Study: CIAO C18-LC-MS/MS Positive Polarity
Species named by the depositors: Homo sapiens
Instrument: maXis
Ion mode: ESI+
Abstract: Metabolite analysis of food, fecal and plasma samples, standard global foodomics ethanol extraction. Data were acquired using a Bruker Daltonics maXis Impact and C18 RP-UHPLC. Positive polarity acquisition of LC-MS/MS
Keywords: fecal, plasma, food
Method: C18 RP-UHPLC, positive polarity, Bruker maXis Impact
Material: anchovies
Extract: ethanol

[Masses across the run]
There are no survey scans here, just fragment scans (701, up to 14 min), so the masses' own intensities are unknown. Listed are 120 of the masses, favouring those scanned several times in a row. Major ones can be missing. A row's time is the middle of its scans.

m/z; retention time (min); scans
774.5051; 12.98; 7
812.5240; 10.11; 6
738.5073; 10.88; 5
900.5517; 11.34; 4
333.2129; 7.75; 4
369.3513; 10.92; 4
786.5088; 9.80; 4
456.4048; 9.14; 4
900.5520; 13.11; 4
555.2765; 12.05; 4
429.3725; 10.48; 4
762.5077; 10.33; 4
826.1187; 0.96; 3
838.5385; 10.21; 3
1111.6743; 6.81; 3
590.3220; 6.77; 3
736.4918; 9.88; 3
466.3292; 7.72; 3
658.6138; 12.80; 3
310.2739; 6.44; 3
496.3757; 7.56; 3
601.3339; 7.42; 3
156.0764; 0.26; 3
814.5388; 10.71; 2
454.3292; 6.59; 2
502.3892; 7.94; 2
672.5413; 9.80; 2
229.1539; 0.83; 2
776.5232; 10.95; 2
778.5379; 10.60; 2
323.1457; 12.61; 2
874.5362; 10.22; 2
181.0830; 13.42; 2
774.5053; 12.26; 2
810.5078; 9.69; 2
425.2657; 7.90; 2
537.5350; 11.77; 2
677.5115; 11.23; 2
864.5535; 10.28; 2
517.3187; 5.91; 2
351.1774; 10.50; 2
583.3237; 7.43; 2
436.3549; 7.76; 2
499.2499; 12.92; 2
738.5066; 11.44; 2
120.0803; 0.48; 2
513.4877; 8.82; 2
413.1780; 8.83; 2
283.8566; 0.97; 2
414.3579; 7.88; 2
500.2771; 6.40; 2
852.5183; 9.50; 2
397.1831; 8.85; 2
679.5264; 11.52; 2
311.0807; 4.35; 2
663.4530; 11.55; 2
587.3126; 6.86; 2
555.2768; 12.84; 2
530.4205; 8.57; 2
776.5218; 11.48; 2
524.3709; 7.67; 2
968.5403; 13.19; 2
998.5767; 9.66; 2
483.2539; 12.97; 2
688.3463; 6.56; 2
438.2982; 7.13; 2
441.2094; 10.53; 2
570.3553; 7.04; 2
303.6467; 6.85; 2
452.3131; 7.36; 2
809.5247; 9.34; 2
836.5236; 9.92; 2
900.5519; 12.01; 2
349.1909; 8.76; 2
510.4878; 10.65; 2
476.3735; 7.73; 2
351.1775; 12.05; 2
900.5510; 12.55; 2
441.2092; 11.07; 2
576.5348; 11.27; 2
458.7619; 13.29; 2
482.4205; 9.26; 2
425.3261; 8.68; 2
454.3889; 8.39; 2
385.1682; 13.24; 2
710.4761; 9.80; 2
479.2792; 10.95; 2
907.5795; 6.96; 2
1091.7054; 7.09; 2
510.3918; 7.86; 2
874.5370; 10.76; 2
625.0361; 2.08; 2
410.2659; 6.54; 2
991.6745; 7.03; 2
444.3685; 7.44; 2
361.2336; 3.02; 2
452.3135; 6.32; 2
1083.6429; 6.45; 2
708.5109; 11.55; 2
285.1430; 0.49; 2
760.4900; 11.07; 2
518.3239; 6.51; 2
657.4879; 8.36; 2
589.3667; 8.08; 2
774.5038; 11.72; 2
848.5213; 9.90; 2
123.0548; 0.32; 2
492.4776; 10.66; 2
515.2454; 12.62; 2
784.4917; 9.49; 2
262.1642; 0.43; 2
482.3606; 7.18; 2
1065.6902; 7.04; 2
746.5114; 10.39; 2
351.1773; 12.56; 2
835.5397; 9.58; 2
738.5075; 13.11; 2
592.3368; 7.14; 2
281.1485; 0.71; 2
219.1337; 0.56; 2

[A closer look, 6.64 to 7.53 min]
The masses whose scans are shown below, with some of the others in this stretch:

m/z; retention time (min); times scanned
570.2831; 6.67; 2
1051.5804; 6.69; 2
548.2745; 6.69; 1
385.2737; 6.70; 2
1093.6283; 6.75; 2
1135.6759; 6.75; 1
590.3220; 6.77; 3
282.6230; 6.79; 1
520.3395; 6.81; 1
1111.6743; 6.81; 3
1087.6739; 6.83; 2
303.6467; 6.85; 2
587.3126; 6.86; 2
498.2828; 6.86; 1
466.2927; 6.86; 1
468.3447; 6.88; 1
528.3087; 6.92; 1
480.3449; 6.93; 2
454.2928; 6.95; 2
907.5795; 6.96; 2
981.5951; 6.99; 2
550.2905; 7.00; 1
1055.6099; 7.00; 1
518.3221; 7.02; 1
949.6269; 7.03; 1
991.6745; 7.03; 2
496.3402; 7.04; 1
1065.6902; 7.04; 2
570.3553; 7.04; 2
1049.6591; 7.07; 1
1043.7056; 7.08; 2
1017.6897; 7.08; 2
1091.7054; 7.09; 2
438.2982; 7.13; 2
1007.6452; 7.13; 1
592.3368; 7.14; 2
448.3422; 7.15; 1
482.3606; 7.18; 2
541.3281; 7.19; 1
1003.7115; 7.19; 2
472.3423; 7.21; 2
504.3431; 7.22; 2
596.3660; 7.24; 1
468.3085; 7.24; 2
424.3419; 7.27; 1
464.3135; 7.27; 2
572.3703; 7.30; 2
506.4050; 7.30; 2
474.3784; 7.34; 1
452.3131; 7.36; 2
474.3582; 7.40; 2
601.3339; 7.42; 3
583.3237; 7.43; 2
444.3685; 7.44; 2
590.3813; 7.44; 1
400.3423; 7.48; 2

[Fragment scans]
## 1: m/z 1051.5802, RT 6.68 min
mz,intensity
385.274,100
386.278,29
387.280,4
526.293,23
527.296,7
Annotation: Ion formula probably C54H89N2O14P2+. Confidence 0.82.

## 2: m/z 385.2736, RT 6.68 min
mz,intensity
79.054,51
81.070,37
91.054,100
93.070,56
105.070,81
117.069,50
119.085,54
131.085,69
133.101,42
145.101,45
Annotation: The ion is C25H37O3+. Confidence 1.00.
Assigned peaks: m/z 145.101 C11H13+; m/z 133.101 C10H13+; m/z 131.085 C10H11+; m/z 119.085 C9H11+; m/z 117.069 C9H9+; m/z 105.070 C8H9+; m/z 93.070 C7H9+; m/z 91.054 C7H7+; m/z 81.070 C6H9+; m/z 79.054 C6H7+

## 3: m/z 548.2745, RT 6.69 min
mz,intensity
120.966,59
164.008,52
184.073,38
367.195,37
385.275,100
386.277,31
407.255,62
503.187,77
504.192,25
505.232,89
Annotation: The ion is C27H44NNaO7P+.

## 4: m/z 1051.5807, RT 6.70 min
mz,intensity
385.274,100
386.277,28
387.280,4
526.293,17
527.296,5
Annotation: Ion formula probably C54H89N2O14P2+. Confidence 0.81. Likely class: Glycerophospholipids.

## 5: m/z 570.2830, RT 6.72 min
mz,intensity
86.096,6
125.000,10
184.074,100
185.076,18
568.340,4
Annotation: Ion formula probably C28H45NO9P+.

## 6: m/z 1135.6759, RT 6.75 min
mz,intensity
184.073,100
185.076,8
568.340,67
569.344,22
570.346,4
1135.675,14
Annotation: Ion formula probably C60H101N2O14P2+. Confidence 0.62.

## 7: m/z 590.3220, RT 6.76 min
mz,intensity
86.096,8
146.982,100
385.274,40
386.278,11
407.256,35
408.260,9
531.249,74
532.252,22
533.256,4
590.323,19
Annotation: Tentatively the lipid LPC 22:6 (C30H50NO7P, [M+Na]+). Confidence 0.67.
Assigned peaks: m/z 590.323 precursor; m/z 531.249 C27H41NaO7P+; m/z 385.274 C25H37O3+; m/z 146.982 C2H5NaO4P+; m/z 86.096 C5H12N+

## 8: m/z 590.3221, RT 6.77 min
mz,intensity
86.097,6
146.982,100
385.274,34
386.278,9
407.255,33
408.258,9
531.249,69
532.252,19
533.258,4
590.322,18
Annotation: Tentatively the lipid LPC 22:6 (C30H50NO7P, [M+Na]+). Confidence 0.58.
Assigned peaks: m/z 590.322 precursor; m/z 531.249 C27H41NaO7P+; m/z 146.982 C2H5NaO4P+; m/z 86.097 C5H12N+

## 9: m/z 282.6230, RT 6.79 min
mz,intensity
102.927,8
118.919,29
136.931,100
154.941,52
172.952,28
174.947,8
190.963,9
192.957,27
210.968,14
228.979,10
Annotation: Likely inorganic or metal-containing ion. Confidence 0.80.

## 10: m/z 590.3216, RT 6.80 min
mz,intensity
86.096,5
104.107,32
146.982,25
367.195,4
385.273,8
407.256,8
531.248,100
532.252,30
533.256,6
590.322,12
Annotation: Tentatively the lipid LPC 22:6 (C30H50NO7P, [M+Na]+). Confidence 0.63.
Assigned peaks: m/z 590.322 precursor; m/z 531.248 C27H41NaO7P+; m/z 385.273 C25H37O3+; m/z 146.982 C2H5NaO4P+; m/z 104.107 C5H14NO+; m/z 86.096 C5H12N+

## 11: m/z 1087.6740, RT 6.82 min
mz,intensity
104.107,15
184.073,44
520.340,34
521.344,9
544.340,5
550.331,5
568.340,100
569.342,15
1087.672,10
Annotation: The ion is C56H101N2O14P2+. This scan alone may not settle the call. Some main peaks are unassigned, so the spectrum may be mixed.

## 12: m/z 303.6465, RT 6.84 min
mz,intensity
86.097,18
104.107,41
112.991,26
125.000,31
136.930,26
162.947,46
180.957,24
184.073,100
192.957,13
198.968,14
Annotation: Low-mass fragments fit 86.097 C5H12N+.

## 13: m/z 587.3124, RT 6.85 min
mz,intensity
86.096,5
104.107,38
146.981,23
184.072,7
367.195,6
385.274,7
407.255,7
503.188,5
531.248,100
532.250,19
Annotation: Mass differences fit C4H8 to 531.248. Low-mass fragments fit 104.107 C5H14NO+, 86.096 C5H12N+. Commonly read as 104.107 (choline), though other structures fit.

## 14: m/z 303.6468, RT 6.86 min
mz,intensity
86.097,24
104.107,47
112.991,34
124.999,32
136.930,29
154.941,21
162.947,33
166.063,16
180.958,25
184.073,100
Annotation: Low-mass fragments fit 86.097 C5H12N+.

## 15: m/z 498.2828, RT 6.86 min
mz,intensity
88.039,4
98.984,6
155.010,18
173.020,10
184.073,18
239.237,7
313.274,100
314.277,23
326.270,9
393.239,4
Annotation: Probably LPS 16:0, C22H44NO9P, as [M+H]+. Confidence 0.75.
Assigned peaks: m/z 313.274 C19H37O3+; m/z 239.237 C16H31O+; m/z 173.020 C3H10O6P+; m/z 155.010 C3H8O5P+; m/z 98.984 H4O4P+; m/z 88.039 C3H6NO2+

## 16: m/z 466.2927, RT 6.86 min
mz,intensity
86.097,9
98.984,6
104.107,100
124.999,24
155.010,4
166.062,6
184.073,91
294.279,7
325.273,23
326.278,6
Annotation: The ion is C22H45NO7P+. Confidence 1.00.
Assigned peaks: m/z 325.273 C20H37O3+; m/z 294.279 C19H36NO+; m/z 166.062 C5H13NO3P+; m/z 124.999 C2H6O4P+; m/z 104.107 C5H14NO+; m/z 98.984 H4O4P+; m/z 86.097 C5H12N+

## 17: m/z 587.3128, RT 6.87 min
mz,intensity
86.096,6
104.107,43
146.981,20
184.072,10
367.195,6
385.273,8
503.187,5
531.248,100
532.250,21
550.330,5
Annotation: Mass differences fit C4H8 to 531.248. Low-mass fragments fit 104.107 C5H14NO+, 86.096 C5H12N+. Commonly read as 104.107 (choline), though other structures fit.

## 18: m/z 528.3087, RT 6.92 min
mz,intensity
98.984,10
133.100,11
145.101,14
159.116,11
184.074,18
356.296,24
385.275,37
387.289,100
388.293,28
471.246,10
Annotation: The ion is C27H47NO7P+. Confidence 1.00. Likely class: Glycerophospholipids.
Assigned peaks: m/z 387.289 C25H39O3+; m/z 159.116 C12H15+; m/z 145.101 C11H13+; m/z 133.100 C10H13+; m/z 98.984 H4O4P+

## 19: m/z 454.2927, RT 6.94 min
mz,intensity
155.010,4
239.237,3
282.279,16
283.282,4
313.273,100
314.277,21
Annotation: LPE 16:0, C21H44NO7P, [M+H]+; lysophosphatidylethanolamine by its class-specific fragments. Branching and the place of the chain on the backbone are not determined.
Assigned peaks: m/z 313.273 C19H37O3+; m/z 282.279 C18H36NO+; m/z 155.010 C3H8O5P+

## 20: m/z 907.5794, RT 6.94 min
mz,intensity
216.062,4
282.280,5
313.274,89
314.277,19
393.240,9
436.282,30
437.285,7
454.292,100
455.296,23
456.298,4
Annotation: Comes out with scan 19, and together they fit one molecule, C21H44NO7P, as [M+H]+ there and [2M+H]+ here. So this ion is probably C42H89N2O14P2+.
Assigned peaks: m/z 313.274 C19H37O3+; m/z 216.062 C5H15NO6P+

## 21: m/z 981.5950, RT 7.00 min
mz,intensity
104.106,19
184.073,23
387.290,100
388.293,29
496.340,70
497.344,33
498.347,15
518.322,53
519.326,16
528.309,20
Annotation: Ion formula probably C46H92N2NaO14P2+. Another ion of the same compound would help confirm this. Confidence 0.67.
Assigned peaks: m/z 104.106 C5H14NO+

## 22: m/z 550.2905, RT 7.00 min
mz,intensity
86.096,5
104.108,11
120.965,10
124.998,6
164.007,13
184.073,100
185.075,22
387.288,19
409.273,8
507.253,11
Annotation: The ion is C27H46NNaO7P+. Confidence 0.98.
Assigned peaks: m/z 387.288 C25H39O3+; m/z 164.007 C2H8NNaO4P+; m/z 86.096 C5H12N+

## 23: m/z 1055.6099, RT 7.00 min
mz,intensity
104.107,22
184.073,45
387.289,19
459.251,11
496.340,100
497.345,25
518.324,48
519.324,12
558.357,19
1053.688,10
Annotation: Tentatively the lipid LPE 22:5 (C27H46NO7P, [2M+H]+). Another ion of the same compound would help confirm this. Confidence 0.57.
Assigned peaks: m/z 104.107 C5H14NO+

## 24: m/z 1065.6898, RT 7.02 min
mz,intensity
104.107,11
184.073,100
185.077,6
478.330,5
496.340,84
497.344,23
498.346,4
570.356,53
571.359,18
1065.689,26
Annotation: Tentatively the lipid LPC 18:1 (C26H52NO7P, [2M+Na]+). Another ion of the same compound would help confirm this. Confidence 0.64.
Assigned peaks: m/z 1065.689 precursor; m/z 104.107 C5H14NO+

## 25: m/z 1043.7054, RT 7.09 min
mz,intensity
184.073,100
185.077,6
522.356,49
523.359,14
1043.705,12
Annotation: Appears at about the same time as scan 24, and the two masses fit one molecule, C26H52NO7P, as [2M+Na]+ there and [2M+H]+ here. That would make the ion C52H105N2O14P2+.

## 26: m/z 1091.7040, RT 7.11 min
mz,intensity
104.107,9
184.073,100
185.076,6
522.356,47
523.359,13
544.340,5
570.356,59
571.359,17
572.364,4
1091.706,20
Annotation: The ion is C56H105N2O14P2+. Another ion of the same compound would help confirm this. Some main peaks are unassigned, so the spectrum may be mixed.

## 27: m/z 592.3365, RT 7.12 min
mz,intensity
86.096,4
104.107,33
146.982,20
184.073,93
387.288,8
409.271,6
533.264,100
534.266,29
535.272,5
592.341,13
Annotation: The ion is C30H52NNaO7P+. Confidence 0.97.
Assigned peaks: m/z 592.341 precursor; m/z 533.264 C27H43NaO7P+; m/z 387.288 C25H39O3+; m/z 146.982 C2H5NaO4P+; m/z 104.107 C5H14NO+; m/z 86.096 C5H12N+

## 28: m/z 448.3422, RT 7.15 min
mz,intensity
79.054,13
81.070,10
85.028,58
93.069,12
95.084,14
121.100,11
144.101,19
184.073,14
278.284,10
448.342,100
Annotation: [M+H]+ of CAR 20:4, C27H45NO4 (rule-based lipid annotation).
Assigned peaks: m/z 448.342 precursor; m/z 278.284 C19H36N+; m/z 144.101 C7H14NO2+; m/z 121.100 C9H13+; m/z 93.069 C7H9+; m/z 85.028 C4H5O2+; m/z 81.070 C6H9+; m/z 79.054 C6H7+

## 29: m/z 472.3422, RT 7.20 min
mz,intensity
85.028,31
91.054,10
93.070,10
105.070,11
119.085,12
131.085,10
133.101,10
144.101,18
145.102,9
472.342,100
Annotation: The ion is C29H46NO4+. Confidence 1.00.
Assigned peaks: m/z 472.342 precursor; m/z 145.102 C11H13+; m/z 144.101 C7H14NO2+; m/z 133.101 C10H13+; m/z 131.085 C10H11+; m/z 119.085 C9H11+; m/z 105.070 C8H9+; m/z 93.070 C7H9+; m/z 91.054 C7H7+; m/z 85.028 C4H5O2+

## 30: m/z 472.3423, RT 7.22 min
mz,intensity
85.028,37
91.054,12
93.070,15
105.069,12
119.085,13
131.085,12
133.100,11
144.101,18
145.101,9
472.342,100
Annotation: The ion is C29H46NO4+. Confidence 1.00.
Assigned peaks: m/z 472.342 precursor; m/z 145.101 C11H13+; m/z 144.101 C7H14NO2+; m/z 133.100 C10H13+; m/z 131.085 C10H11+; m/z 119.085 C9H11+; m/z 105.069 C8H9+; m/z 93.070 C7H9+; m/z 91.054 C7H7+; m/z 85.028 C4H5O2+

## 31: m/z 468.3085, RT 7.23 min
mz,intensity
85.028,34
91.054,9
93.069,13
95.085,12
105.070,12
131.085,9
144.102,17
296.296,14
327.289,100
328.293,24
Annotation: Lipid: LPE 17:0 (C22H46NO7P, [M+H]+). Branching and the place of the chain on the backbone are not determined.
Assigned peaks: m/z 327.289 C20H39O3+; m/z 144.102 C7H14NO2+; m/z 131.085 C10H11+; m/z 105.070 C8H9+; m/z 95.085 C7H11+; m/z 93.069 C7H9+; m/z 91.054 C7H7+; m/z 85.028 C4H5O2+

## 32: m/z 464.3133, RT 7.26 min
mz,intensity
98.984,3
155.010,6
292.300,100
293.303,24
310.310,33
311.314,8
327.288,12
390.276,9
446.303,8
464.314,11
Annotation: Likely formula C23H46NO6P ([M+H]+, ion C23H47NO6P+). Confidence 0.99.
Candidates for C23H46NO6P [M+H]+, with the chance of each: CCCCCC=CCC=CCCCCCCCCNCCOP(=O)(O)OCC(O)CO (in silico) (0.14); not listed (0.86)
Assigned peaks: m/z 464.314 precursor; m/z 446.303 C23H45NO5P+; m/z 390.276 C20H41NO4P+; m/z 327.288 C20H39O3+; m/z 310.310 C20H40NO+; m/z 292.300 C20H38N+; m/z 155.010 C3H8O5P+

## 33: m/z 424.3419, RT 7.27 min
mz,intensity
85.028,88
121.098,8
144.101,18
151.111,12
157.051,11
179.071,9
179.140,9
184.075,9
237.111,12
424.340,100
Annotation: The ion is C25H46NO4+. Confidence 0.99.
Assigned peaks: m/z 424.340 precursor; m/z 151.111 C10H15O+; m/z 144.101 C7H14NO2+; m/z 85.028 C4H5O2+

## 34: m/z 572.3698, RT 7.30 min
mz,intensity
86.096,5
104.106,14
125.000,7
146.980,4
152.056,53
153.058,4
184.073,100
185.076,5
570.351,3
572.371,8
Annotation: [M+H]+ of LPC 22:4, C30H54NO7P. Confidence 0.94.
Assigned peaks: m/z 572.371 precursor; m/z 125.000 C2H6O4P+; m/z 104.106 C5H14NO+; m/z 86.096 C5H12N+

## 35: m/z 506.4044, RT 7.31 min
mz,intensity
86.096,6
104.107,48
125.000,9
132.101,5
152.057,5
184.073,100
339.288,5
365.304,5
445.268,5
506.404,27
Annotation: Low-mass fragments fit 104.107 C5H14NO+, 86.096 C5H12N+. Commonly read as 104.107 (choline), though other structures fit.

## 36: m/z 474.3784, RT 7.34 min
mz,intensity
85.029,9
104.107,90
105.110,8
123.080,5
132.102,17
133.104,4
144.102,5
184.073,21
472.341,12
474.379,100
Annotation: Formula candidates: C26H52NO6+, score 0.55. Assuming C26H52NO6+: fragment formulas: 123.080 C8H11O+, 85.029 C4H5O2+.

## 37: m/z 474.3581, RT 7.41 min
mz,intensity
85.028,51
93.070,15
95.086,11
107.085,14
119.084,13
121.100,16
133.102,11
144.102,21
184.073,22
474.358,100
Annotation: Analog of CAR 20:4; mass difference +26.0157, +C2H2. That gives C29H47NO4 ([M+H]+). Treat the relationship as a lead only.
Assigned peaks: m/z 474.358 precursor; m/z 144.102 C7H14NO2+; m/z 133.102 C10H13+; m/z 121.100 C9H13+; m/z 119.084 C9H11+; m/z 107.085 C8H11+; m/z 93.070 C7H9+; m/z 85.028 C4H5O2+

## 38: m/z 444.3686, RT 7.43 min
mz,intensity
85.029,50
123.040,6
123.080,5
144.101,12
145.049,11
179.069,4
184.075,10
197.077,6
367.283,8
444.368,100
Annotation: Level 3: CAR 18:0;O | C25H49NO5 | [M+H]+. The places of the oxygens and of any double bond are not determined.
Assigned peaks: m/z 444.368 precursor; m/z 367.283 C22H39O4+; m/z 179.069 C10H11O3+; m/z 145.049 C6H9O4+; m/z 144.101 C7H14NO2+; m/z 123.080 C8H11O+; m/z 85.029 C4H5O2+

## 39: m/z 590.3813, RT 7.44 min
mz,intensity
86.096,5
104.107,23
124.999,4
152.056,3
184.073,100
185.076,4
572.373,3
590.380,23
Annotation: Likely formula C30H56NO8P ([M+H]+, ion C30H57NO8P+). Confidence 0.98. Likely class: Glycerophospholipids.
Candidates for C30H56NO8P [M+H]+, with the chance of each: CCCCCc1oc(CCCCCCCCCCC(=O)OCC(O)COP(=O)([O-])OCC[N+](C)(C)C)c(C)c1C (in silico) (0.13); CCCCCc1oc(CCCCCCCCCCC(=O)OC(CO)COP(=O)([O-])OCC[N+](C)(C)C)c(C)c1C (in silico) (0.07); not listed (0.80)
Assigned peaks: m/z 590.380 precursor; m/z 124.999 C2H6O4P+; m/z 104.107 C5H14NO+; m/z 86.096 C5H12N+

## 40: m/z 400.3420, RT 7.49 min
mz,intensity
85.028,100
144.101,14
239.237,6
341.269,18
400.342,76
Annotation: Fragments are those of a acylcarnitine. Mass fits CAR 16:0, C23H45NO4, as [M+H]+. Branching and the place of the chain on the backbone are not determined.
Assigned peaks: m/z 400.342 precursor; m/z 341.269 C20H37O4+; m/z 239.237 C16H31O+; m/z 144.101 C7H14NO2+; m/z 85.028 C4H5O2+

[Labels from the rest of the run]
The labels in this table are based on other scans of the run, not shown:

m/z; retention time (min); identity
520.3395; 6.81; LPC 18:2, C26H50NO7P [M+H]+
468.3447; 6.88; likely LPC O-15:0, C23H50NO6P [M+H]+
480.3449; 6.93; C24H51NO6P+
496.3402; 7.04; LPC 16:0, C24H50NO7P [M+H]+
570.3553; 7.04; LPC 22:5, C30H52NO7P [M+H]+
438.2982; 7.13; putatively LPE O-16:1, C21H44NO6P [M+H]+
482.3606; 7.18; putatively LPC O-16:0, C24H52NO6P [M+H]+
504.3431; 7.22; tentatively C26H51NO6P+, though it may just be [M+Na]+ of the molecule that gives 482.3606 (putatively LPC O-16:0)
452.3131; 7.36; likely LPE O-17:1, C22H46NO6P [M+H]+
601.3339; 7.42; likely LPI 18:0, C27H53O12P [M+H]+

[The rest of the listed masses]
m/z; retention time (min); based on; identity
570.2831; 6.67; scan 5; tentatively C28H45NO9P+
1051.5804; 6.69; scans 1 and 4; tentatively C54H89N2O14P2+
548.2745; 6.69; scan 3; probably C27H44NNaO7P+
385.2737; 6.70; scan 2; C25H37O3+
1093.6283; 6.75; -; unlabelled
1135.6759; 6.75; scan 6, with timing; probably [2M+H]+ of the molecule that gives 590.3220 (tentatively LPC 22:6)
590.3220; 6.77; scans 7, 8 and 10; tentatively LPC 22:6, C30H50NO7P [M+Na]+
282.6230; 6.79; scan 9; probably an inorganic or metal-containing ion
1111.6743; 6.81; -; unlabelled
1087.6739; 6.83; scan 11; probably C56H101N2O14P2+ (the spectrum may be mixed)
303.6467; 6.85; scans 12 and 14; unlabelled
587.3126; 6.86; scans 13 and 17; unlabelled
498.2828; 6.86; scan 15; likely LPS 16:0, C22H44NO9P [M+H]+
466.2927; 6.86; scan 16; C22H45NO7P+
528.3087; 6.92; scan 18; C27H47NO7P+
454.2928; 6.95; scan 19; LPE 16:0, C21H44NO7P [M+H]+
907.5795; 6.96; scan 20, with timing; probably [2M+H]+ of the molecule that gives 454.2928 (LPE 16:0)
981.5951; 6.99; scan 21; tentatively C46H92N2NaO14P2+
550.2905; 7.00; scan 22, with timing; probably [M+Na]+ of the molecule that gives 1055.6099 (tentatively LPE 22:5)
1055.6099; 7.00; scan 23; tentatively LPE 22:5, C27H46NO7P [2M+H]+
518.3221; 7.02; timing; probably [M+Na]+ of the molecule that gives 496.3402 (LPC 16:0)
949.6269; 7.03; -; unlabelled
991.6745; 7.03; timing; probably [2M+H]+ of the molecule that gives 496.3402 (LPC 16:0)
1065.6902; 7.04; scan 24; tentatively LPC 18:1, C26H52NO7P [2M+Na]+
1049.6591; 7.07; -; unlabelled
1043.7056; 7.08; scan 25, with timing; probably [2M+H]+ of the molecule that gives 1065.6902 (tentatively LPC 18:1)
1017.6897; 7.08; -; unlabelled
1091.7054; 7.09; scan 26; probably C56H105N2O14P2+ (the spectrum may be mixed)
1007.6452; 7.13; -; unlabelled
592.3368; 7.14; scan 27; C30H52NNaO7P+
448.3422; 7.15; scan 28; CAR 20:4, C27H45NO4 [M+H]+
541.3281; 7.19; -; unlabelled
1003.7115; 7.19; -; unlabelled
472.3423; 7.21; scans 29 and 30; C29H46NO4+
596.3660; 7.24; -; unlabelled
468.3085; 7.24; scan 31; LPE 17:0, C22H46NO7P [M+H]+
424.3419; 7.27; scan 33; C25H46NO4+
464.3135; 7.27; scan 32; probably C23H46NO6P [M+H]+
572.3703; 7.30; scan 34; LPC 22:4, C30H54NO7P [M+H]+
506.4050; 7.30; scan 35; unlabelled
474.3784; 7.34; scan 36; unlabelled
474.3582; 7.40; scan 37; probably C29H47NO4 [M+H]+
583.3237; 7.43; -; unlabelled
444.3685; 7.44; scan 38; CAR 18:0;O, C25H49NO5 [M+H]+
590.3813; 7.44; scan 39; probably C30H56NO8P [M+H]+
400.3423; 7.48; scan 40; CAR 16:0, C23H45NO4 [M+H]+

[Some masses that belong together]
- At 6.77 min, 2 masses probably come from one molecule, tentatively LPC 22:6 (C30H50NO7P): 590.3220 [M+Na]+ and 1135.6759 [2M+H]+.
- At 6.95 min, 2 masses probably come from one molecule, LPE 16:0 (C21H44NO7P): 454.2928 [M+H]+ and 907.5795 [2M+H]+.
- At 7.00 min, 2 masses probably come from one molecule, tentatively LPE 22:5 (C27H46NO7P): 1055.6099 [2M+H]+ and 550.2905 [M+Na]+.
- At 7.04 min, 3 masses probably come from one molecule, LPC 16:0 (C24H50NO7P): 496.3402 [M+H]+, 518.3221 [M+Na]+ and 991.6745 [2M+H]+.
- At 7.04 min, 2 masses probably come from one molecule, tentatively LPC 18:1 (C26H52NO7P): 1065.6902 [2M+Na]+ and 1043.7056 [2M+H]+.